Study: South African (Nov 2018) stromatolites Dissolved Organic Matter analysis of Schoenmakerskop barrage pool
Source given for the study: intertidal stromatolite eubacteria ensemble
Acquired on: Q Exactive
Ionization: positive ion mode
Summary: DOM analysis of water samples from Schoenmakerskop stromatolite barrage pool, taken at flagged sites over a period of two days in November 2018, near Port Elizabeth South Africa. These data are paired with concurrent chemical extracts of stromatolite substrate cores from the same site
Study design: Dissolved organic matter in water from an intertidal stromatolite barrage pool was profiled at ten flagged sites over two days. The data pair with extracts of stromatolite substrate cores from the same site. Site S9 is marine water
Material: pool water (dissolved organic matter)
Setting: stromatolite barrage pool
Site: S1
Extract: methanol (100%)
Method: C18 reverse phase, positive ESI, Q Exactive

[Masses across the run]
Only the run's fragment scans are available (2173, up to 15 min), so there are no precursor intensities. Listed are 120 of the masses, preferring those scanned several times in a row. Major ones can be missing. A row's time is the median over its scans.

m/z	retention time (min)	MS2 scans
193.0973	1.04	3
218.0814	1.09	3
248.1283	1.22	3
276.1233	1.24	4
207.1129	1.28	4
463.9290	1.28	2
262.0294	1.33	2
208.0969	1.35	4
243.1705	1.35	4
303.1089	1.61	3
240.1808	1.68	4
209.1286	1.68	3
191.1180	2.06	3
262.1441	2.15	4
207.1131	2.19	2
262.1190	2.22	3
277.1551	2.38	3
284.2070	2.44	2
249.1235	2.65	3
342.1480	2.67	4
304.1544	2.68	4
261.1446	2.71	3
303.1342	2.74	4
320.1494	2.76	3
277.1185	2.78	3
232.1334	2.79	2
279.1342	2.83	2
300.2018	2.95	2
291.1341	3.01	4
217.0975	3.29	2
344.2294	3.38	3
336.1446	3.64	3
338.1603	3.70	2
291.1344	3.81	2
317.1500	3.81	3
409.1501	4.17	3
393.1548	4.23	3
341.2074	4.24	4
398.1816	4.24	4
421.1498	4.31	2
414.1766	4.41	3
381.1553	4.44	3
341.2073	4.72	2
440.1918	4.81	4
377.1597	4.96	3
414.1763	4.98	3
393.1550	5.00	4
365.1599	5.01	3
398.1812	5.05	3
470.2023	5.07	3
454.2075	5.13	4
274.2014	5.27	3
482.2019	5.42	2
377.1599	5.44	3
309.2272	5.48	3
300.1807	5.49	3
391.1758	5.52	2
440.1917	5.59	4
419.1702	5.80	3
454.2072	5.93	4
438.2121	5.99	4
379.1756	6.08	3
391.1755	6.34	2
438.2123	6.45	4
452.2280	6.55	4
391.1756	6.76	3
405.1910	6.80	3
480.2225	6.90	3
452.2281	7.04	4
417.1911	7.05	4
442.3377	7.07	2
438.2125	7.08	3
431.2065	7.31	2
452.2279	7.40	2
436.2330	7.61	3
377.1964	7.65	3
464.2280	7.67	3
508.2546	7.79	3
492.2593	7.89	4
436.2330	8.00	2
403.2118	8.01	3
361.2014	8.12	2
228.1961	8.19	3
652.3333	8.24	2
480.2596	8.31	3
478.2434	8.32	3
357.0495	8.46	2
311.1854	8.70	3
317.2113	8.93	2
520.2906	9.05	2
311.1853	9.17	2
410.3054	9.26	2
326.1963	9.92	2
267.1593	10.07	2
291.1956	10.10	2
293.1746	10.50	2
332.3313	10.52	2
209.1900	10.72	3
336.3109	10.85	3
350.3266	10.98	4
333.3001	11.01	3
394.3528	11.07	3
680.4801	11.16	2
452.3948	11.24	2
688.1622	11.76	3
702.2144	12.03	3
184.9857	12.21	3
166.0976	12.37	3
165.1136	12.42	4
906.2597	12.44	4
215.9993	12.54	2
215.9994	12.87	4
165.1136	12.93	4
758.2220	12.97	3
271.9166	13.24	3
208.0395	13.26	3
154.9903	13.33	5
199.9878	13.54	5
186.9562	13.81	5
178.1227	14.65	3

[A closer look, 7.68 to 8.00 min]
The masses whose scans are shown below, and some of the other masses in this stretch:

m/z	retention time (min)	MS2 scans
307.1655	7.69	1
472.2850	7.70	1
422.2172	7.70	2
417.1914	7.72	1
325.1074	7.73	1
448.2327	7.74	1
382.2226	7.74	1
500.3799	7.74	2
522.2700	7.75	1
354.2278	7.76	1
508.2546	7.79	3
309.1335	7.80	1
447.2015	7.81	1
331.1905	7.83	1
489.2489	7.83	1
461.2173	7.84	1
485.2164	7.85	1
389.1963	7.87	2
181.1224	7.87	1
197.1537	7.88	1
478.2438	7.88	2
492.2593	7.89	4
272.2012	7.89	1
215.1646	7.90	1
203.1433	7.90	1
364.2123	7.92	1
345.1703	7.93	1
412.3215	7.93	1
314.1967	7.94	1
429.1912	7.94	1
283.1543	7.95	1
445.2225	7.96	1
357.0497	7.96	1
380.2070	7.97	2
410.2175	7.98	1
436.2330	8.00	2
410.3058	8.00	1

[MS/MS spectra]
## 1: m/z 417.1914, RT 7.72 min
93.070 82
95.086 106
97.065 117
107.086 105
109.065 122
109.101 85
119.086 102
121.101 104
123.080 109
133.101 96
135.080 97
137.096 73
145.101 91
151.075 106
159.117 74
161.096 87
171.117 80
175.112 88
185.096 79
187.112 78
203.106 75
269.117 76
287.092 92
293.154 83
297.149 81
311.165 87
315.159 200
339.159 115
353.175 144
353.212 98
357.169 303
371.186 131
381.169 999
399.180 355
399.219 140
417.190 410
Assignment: The ion is C23H29O7+. (p = 1.00).
Peak assignments:
- 417.190 C23H29O7+ precursor
- 399.180 C23H27O6+
- 381.169 C23H25O5+
- 371.186 C22H27O5+
- 357.169 C21H25O5+
- 353.175 C22H25O4+
- 339.159 C21H23O4+
- 315.159 C19H23O4+
- 311.165 C20H23O3+
- 297.149 C19H21O3+
- 293.154 C20H21O2+
- 287.092 C16H15O5+
- 269.117 C17H17O3+
- 203.106 C13H15O2+
- 187.112 C13H15O+
- 185.096 C13H13O+
- 175.112 C12H15O+
- 171.117 C13H15+
- 161.096 C11H13O+
- 159.117 C12H15+
- 151.075 C9H11O2+
- 145.101 C11H13+
- 137.096 C9H13O+
- 135.080 C9H11O+
- 133.101 C10H13+
- 123.080 C8H11O+
- 121.101 C9H13+
- 119.086 C9H11+
- 109.101 C8H13+
- 109.065 C7H9O+
- 107.086 C8H11+
- 97.065 C6H9O+
- 95.086 C7H11+
- 93.070 C7H9+

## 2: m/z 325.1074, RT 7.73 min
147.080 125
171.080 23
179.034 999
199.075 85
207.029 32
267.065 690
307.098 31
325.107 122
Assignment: The ion is C19H17O5+. (p = 1.00). Likely class: Coumarins and derivatives.
Peak assignments:
- 325.107 C19H17O5+ precursor
- 267.065 C16H11O4+
- 199.075 C13H11O2+
- 179.034 C9H7O4+
- 147.080 C10H11O+

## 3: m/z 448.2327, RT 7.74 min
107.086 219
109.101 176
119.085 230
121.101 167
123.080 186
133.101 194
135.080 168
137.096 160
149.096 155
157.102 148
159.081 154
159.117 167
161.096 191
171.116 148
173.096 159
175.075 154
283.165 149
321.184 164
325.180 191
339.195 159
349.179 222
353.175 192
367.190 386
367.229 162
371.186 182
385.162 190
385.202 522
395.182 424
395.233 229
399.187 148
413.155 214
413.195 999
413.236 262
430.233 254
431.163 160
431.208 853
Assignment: C24H34NO7+; most likely C24H30O7 as [M+NH4]+. No structure assigned. (p = 0.78).
Peak assignments:
- 413.195 C24H29O6+
- 371.186 C22H27O5+
- 367.190 C23H27O4+
- 353.175 C22H25O4+
- 349.179 C23H25O3+
- 339.195 C22H27O3+
- 325.180 C21H25O3+
- 321.184 C22H25O2+
- 175.075 C11H11O2+
- 173.096 C12H13O+
- 171.116 C13H15+
- 161.096 C11H13O+
- 159.117 C12H15+
- 159.081 C11H11O+
- 157.102 C12H13+
- 149.096 C10H13O+
- 137.096 C9H13O+
- 135.080 C9H11O+
- 133.101 C10H13+
- 123.080 C8H11O+
- 121.101 C9H13+
- 119.085 C9H11+
- 109.101 C8H13+
- 107.086 C8H11+

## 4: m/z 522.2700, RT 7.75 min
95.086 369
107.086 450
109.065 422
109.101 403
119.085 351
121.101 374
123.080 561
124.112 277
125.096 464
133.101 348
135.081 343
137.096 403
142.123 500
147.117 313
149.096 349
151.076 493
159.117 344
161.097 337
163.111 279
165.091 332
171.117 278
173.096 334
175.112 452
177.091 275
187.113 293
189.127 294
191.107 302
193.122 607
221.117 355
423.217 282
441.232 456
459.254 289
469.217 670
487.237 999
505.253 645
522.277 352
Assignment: The ion is C27H40NO9+. (p = 0.98).
Peak assignments:
- 423.217 C26H31O5+
- 221.117 C13H17O3+
- 193.122 C12H17O2+
- 191.107 C12H15O2+
- 189.127 C13H17O+
- 187.113 C13H15O+
- 177.091 C11H13O2+
- 175.112 C12H15O+
- 173.096 C12H13O+
- 171.117 C13H15+
- 165.091 C10H13O2+
- 163.111 C11H15O+
- 161.097 C11H13O+
- 159.117 C12H15+
- 151.076 C9H11O2+
- 149.096 C10H13O+
- 147.117 C11H15+
- 137.096 C9H13O+
- 135.081 C9H11O+
- 133.101 C10H13+
- 125.096 C8H13O+
- 123.080 C8H11O+
- 121.101 C9H13+
- 119.085 C9H11+
- 109.101 C8H13+
- 109.065 C7H9O+
- 107.086 C8H11+
- 95.086 C7H11+

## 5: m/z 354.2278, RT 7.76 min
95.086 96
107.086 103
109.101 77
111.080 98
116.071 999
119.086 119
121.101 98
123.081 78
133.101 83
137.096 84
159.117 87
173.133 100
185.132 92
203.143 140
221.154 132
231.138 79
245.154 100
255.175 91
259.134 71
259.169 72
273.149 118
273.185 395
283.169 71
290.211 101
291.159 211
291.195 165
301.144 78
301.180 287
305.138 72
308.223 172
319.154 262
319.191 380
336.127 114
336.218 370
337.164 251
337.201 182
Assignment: The ion is C19H32NO5+. (p = 0.99).
Peak assignments:
- 337.201 C19H29O5+
- 319.191 C19H27O4+
- 308.223 C18H30NO3+
- 301.180 C19H25O3+
- 291.195 C18H27O3+
- 291.159 C17H23O4+
- 290.211 C18H28NO2+
- 283.169 C19H23O2+
- 273.185 C18H25O2+
- 273.149 C17H21O3+
- 259.169 C17H23O2+
- 255.175 C18H23O+
- 245.154 C16H21O2+
- 221.154 C14H21O2+
- 203.143 C14H19O+
- 185.132 C14H17+
- 173.133 C13H17+
- 159.117 C12H15+
- 137.096 C9H13O+
- 133.101 C10H13+
- 123.081 C8H11O+
- 121.101 C9H13+
- 119.086 C9H11+
- 116.071 C5H10NO2+
- 111.080 C7H11O+
- 109.101 C8H13+
- 107.086 C8H11+
- 95.086 C7H11+

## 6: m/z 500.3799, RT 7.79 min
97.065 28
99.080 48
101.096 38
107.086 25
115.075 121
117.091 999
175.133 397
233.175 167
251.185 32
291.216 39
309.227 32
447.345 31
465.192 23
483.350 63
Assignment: Likely PPG (8), CC(O)COC(C)COC(C)COC(C)COC(C)COC(C)COC(C)COC(C)CO (C24H50O9, [M+NH4]+). (p = 0.76). Likely class: Organooxygen compounds.
Possible structures for C24H50O9 [M+NH4]+ (probability):
- 0.76 PPG (8), CC(O)COC(C)COC(C)COC(C)COC(C)COC(C)COC(C)COC(C)CO
- 0.05 OCCCOCCCOCCCOCCCOCCCOCCCOCCCOCCCO
- 0.04 CC(O)COC(C)COC(C)COC(C)COCC(C)OCC(C)OCC(C)OCC(C)O
- 0.15 not listed
Peak assignments:
- 233.175 C12H25O4+
- 175.133 C9H19O3+
- 117.091 C6H13O2+
- 115.075 C6H11O2+
- 99.080 C6H11O+

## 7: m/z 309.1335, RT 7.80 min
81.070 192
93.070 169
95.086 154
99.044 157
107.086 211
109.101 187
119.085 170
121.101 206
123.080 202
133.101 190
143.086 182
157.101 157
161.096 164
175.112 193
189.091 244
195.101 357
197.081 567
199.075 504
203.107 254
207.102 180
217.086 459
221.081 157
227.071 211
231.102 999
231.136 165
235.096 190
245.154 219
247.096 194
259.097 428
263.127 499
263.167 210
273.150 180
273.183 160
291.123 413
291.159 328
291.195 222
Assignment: C16H21O6+; most likely C16H20O6 as [M+H]+. No structure assigned. (p = 0.82).
Possible structures for C16H20O6 [M+H]+ (probability):
- 0.10 COC1=C(OC)C(=O)C(CC=C(C)CCC(=O)O)=C(C)C1=O
- 0.07 COC1=C(OC)C(=O)C(CCC2(C)CCC(=O)O2)=C(C)C1=O
- 0.05 COCC12C(=O)C(OC)=CC(=O)C1CC=C(C)C2CC(=O)O
- 0.78 not listed
Peak assignments:
- 291.123 C16H19O5+
- 263.127 C15H19O4+
- 259.097 C15H15O4+
- 247.096 C14H15O4+
- 235.096 C13H15O4+
- 231.102 C14H15O3+
- 227.071 C14H11O3+
- 221.081 C12H13O4+
- 217.086 C13H13O3+
- 207.102 C12H15O3+
- 203.107 C13H15O2+
- 199.075 C13H11O2+
- 197.081 C10H13O4+
- 195.101 C11H15O3+
- 189.091 C12H13O2+
- 175.112 C12H15O+
- 161.096 C11H13O+
- 157.101 C12H13+
- 143.086 C11H11+
- 133.101 C10H13+
- 123.080 C8H11O+
- 121.101 C9H13+
- 119.085 C9H11+
- 109.101 C8H13+
- 107.086 C8H11+
- 99.044 C5H7O2+
- 95.086 C7H11+
- 93.070 C7H9+
- 81.070 C6H9+

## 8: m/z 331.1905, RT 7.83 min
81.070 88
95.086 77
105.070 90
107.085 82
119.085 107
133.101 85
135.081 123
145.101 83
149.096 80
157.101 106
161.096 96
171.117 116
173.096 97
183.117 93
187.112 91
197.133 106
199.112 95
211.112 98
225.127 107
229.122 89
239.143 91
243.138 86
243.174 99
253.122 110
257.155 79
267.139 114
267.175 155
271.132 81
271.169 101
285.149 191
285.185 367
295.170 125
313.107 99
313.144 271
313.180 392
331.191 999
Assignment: The ion is C20H27O4+. (p = 1.00).
Peak assignments:
- 331.191 C20H27O4+ precursor
- 313.180 C20H25O3+
- 295.170 C20H23O2+
- 285.185 C19H25O2+
- 285.149 C18H21O3+
- 271.169 C18H23O2+
- 271.132 C17H19O3+
- 267.175 C19H23O+
- 253.122 C17H17O2+
- 243.174 C17H23O+
- 243.138 C16H19O2+
- 239.143 C17H19O+
- 229.122 C15H17O2+
- 225.127 C16H17O+
- 211.112 C15H15O+
- 199.112 C14H15O+
- 197.133 C15H17+
- 187.112 C13H15O+
- 183.117 C14H15+
- 173.096 C12H13O+
- 171.117 C13H15+
- 161.096 C11H13O+
- 157.101 C12H13+
- 149.096 C10H13O+
- 145.101 C11H13+
- 135.081 C9H11O+
- 133.101 C10H13+
- 119.085 C9H11+
- 107.085 C8H11+
- 105.070 C8H9+
- 95.086 C7H11+
- 81.070 C6H9+

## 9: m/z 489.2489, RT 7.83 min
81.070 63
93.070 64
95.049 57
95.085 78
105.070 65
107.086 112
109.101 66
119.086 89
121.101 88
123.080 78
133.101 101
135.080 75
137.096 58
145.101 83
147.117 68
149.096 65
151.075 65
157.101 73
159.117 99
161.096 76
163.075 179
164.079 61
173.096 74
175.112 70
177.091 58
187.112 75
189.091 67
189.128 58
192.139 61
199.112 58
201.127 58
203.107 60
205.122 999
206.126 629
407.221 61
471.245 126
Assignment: Tentative composition C27H37O8+. (p = 0.90).
Peak assignments:
- 407.221 C26H31O4+
- 205.122 C13H17O2+
- 203.107 C13H15O2+
- 201.127 C14H17O+
- 199.112 C14H15O+
- 189.128 C13H17O+
- 189.091 C12H13O2+
- 187.112 C13H15O+
- 177.091 C11H13O2+
- 175.112 C12H15O+
- 173.096 C12H13O+
- 163.075 C10H11O2+
- 161.096 C11H13O+
- 159.117 C12H15+
- 157.101 C12H13+
- 151.075 C9H11O2+
- 149.096 C10H13O+
- 147.117 C11H15+
- 145.101 C11H13+
- 137.096 C9H13O+
- 135.080 C9H11O+
- 133.101 C10H13+
- 123.080 C8H11O+
- 121.101 C9H13+
- 119.086 C9H11+
- 109.101 C8H13+
- 107.086 C8H11+
- 105.070 C8H9+
- 95.085 C7H11+
- 95.049 C6H7O+
- 93.070 C7H9+
- 81.070 C6H9+

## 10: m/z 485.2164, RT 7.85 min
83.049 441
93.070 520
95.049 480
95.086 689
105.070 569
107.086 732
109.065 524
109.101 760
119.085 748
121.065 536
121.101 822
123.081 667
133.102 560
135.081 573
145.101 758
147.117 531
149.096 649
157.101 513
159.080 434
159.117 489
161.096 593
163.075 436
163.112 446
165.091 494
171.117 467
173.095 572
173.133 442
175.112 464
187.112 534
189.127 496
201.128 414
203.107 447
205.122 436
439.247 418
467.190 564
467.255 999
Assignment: Tentative composition C25H34NaO8+. This ion alone may not settle the call. (p = 0.65).
Peak assignments:
- 205.122 C13H17O2+
- 203.107 C13H15O2+
- 201.128 C14H17O+
- 189.127 C13H17O+
- 187.112 C13H15O+
- 175.112 C12H15O+
- 173.133 C13H17+
- 173.095 C12H13O+
- 171.117 C13H15+
- 165.091 C10H13O2+
- 163.112 C11H15O+
- 163.075 C10H11O2+
- 161.096 C11H13O+
- 159.117 C12H15+
- 159.080 C11H11O+
- 157.101 C12H13+
- 149.096 C10H13O+
- 147.117 C11H15+
- 145.101 C11H13+
- 135.081 C9H11O+
- 133.102 C10H13+
- 123.081 C8H11O+
- 121.101 C9H13+
- 121.065 C8H9O+
- 119.085 C9H11+
- 109.101 C8H13+
- 109.065 C7H9O+
- 107.086 C8H11+
- 105.070 C8H9+
- 95.086 C7H11+
- 95.049 C6H7O+
- 93.070 C7H9+
- 83.049 C5H7O+

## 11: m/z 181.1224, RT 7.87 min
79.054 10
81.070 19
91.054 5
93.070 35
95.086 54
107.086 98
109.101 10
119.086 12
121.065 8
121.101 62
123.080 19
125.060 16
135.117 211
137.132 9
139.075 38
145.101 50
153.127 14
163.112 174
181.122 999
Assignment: [M+H]+ of Dihydroactinidiolide (C11H16O2); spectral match. CC1(C)CCCC2(C)OC(=O)C=C12. (Organoheterocyclic compounds > Benzofurans).
Peak assignments:
- 181.122 C11H17O2+ precursor
- 163.112 C11H15O+
- 153.127 C10H17O+
- 145.101 C11H13+
- 139.075 C8H11O2+
- 137.132 C10H17+
- 135.117 C10H15+
- 125.060 C7H9O2+
- 123.080 C8H11O+
- 121.101 C9H13+
- 119.086 C9H11+
- 109.101 C8H13+
- 107.086 C8H11+
- 95.086 C7H11+
- 93.070 C7H9+
- 81.070 C6H9+

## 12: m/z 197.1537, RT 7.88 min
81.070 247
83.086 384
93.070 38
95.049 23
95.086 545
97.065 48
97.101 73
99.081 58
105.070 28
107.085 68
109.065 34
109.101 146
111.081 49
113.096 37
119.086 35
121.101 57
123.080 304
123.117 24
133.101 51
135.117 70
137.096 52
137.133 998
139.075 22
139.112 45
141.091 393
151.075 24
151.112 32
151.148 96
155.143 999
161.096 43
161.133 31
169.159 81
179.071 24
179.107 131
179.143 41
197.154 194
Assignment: The ion is C12H21O2+. (p = 1.00).
Peak assignments:
- 197.154 C12H21O2+ precursor
- 179.143 C12H19O+
- 169.159 C11H21O+
- 155.143 C10H19O+
- 151.148 C11H19+
- 141.091 C8H13O2+
- 139.112 C9H15O+
- 137.133 C10H17+
- 137.096 C9H13O+
- 135.117 C10H15+
- 133.101 C10H13+
- 123.080 C8H11O+
- 121.101 C9H13+
- 111.081 C7H11O+
- 109.101 C8H13+
- 107.085 C8H11+
- 99.081 C6H11O+
- 97.101 C7H13+
- 97.065 C6H9O+
- 95.086 C7H11+
- 83.086 C6H11+
- 81.070 C6H9+

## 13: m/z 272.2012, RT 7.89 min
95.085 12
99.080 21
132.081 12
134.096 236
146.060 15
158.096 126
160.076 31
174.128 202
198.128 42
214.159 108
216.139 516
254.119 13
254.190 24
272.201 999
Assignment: C18H26NO+; most likely C18H25NO as [M+H]+. No structure assigned. (p = 0.92).
Peak assignments:
- 272.201 C18H26NO+ precursor
- 254.190 C18H24N+
- 216.139 C14H18NO+
- 214.159 C15H20N+
- 198.128 C14H16N+
- 174.128 C12H16N+
- 160.076 C10H10NO+
- 158.096 C11H12N+
- 134.096 C9H12N+
- 99.080 C6H11O+

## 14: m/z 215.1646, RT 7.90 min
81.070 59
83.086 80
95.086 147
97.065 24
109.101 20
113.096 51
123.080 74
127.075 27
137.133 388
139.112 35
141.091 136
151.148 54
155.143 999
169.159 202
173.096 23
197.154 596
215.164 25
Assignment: C12H23O3+; most likely C12H22O3 as [M+H]+. No structure assigned. (p = 0.97).
Peak assignments:
- 215.164 C12H23O3+ precursor
- 197.154 C12H21O2+
- 169.159 C11H21O+
- 155.143 C10H19O+
- 151.148 C11H19+
- 141.091 C8H13O2+
- 137.133 C10H17+
- 113.096 C7H13O+
- 95.086 C7H11+
- 83.086 C6H11+
- 81.070 C6H9+

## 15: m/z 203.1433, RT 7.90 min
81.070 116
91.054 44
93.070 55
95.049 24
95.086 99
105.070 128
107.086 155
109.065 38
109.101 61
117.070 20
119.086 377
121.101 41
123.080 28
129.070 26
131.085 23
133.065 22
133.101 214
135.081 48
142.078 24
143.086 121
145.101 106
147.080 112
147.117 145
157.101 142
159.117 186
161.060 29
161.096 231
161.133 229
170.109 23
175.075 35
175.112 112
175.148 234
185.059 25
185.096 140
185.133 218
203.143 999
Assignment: The ion is C14H19O+. (p = 1.00).
Peak assignments:
- 203.143 C14H19O+ precursor
- 185.133 C14H17+
- 175.148 C13H19+
- 175.112 C12H15O+
- 161.133 C12H17+
- 161.096 C11H13O+
- 159.117 C12H15+
- 157.101 C12H13+
- 147.117 C11H15+
- 147.080 C10H11O+
- 145.101 C11H13+
- 143.086 C11H11+
- 135.081 C9H11O+
- 133.101 C10H13+
- 133.065 C9H9O+
- 131.085 C10H11+
- 129.070 C10H9+
- 123.080 C8H11O+
- 121.101 C9H13+
- 119.086 C9H11+
- 117.070 C9H9+
- 109.101 C8H13+
- 109.065 C7H9O+
- 107.086 C8H11+
- 105.070 C8H9+
- 95.086 C7H11+
- 95.049 C6H7O+
- 93.070 C7H9+
- 91.054 C7H7+
- 81.070 C6H9+

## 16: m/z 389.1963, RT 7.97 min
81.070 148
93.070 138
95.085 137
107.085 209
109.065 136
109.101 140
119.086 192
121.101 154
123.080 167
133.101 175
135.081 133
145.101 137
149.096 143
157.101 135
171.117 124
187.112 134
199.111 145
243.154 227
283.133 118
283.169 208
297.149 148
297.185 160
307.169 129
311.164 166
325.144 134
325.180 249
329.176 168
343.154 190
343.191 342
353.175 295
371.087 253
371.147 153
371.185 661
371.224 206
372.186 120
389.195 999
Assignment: The ion is C22H29O6+. (p = 1.00).
Peak assignments:
- 389.195 C22H29O6+ precursor
- 371.185 C22H27O5+
- 353.175 C22H25O4+
- 343.191 C21H27O4+
- 343.154 C20H23O5+
- 329.176 C20H25O4+
- 325.180 C21H25O3+
- 325.144 C20H21O4+
- 311.164 C20H23O3+
- 307.169 C21H23O2+
- 297.185 C20H25O2+
- 297.149 C19H21O3+
- 283.169 C19H23O2+
- 283.133 C18H19O3+
- 199.111 C14H15O+
- 187.112 C13H15O+
- 171.117 C13H15+
- 157.101 C12H13+
- 149.096 C10H13O+
- 145.101 C11H13+
- 135.081 C9H11O+
- 133.101 C10H13+
- 123.080 C8H11O+
- 121.101 C9H13+
- 119.086 C9H11+
- 109.101 C8H13+
- 109.065 C7H9O+
- 107.085 C8H11+
- 95.085 C7H11+
- 93.070 C7H9+
- 81.070 C6H9+

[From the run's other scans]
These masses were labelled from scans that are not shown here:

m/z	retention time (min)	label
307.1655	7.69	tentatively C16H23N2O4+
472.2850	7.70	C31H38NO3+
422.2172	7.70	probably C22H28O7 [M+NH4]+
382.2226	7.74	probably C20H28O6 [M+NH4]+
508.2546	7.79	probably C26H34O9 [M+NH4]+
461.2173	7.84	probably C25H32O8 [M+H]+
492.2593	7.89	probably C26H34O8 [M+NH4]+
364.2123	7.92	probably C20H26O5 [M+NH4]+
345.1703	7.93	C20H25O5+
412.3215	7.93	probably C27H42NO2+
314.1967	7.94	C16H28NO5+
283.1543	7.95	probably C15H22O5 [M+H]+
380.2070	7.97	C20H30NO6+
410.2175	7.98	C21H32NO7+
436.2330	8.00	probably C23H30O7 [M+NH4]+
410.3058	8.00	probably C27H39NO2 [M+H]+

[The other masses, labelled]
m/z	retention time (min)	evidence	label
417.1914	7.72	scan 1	C23H29O7+
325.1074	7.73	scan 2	C19H17O5+
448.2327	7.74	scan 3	probably C24H30O7 [M+NH4]+
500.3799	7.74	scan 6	likely PPG (8), C24H50O9 [M+NH4]+, usually a lab contaminant
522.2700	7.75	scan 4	C27H40NO9+
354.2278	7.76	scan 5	C19H32NO5+
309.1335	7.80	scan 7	probably C16H20O6 [M+H]+
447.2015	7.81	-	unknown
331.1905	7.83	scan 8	C20H27O4+
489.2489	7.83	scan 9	tentatively C27H37O8+
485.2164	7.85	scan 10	tentatively C25H34NaO8+
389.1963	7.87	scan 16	C22H29O6+
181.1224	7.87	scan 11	putatively Dihydroactinidiolide, C11H16O2 [M+H]+
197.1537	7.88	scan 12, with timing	probably [M+H-H2O]+ of the molecule that gives 215.1646 (C12H22O3)
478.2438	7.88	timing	probably [M+NH4]+ of the molecule that gives 461.2173 (C25H32O8)
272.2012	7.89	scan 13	probably C18H25NO [M+H]+
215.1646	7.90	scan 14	probably C12H22O3 [M+H]+
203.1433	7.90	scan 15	C14H19O+
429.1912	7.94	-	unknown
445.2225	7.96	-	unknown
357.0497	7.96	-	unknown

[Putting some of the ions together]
- At 7.84 min, 2 masses probably come from one molecule, C25H32O8: 461.2173 [M+H]+ and 478.2438 [M+NH4]+.
- At 7.90 min, 2 masses probably come from one molecule, C12H22O3: 215.1646 [M+H]+ and 197.1537 [M+H-H2O]+.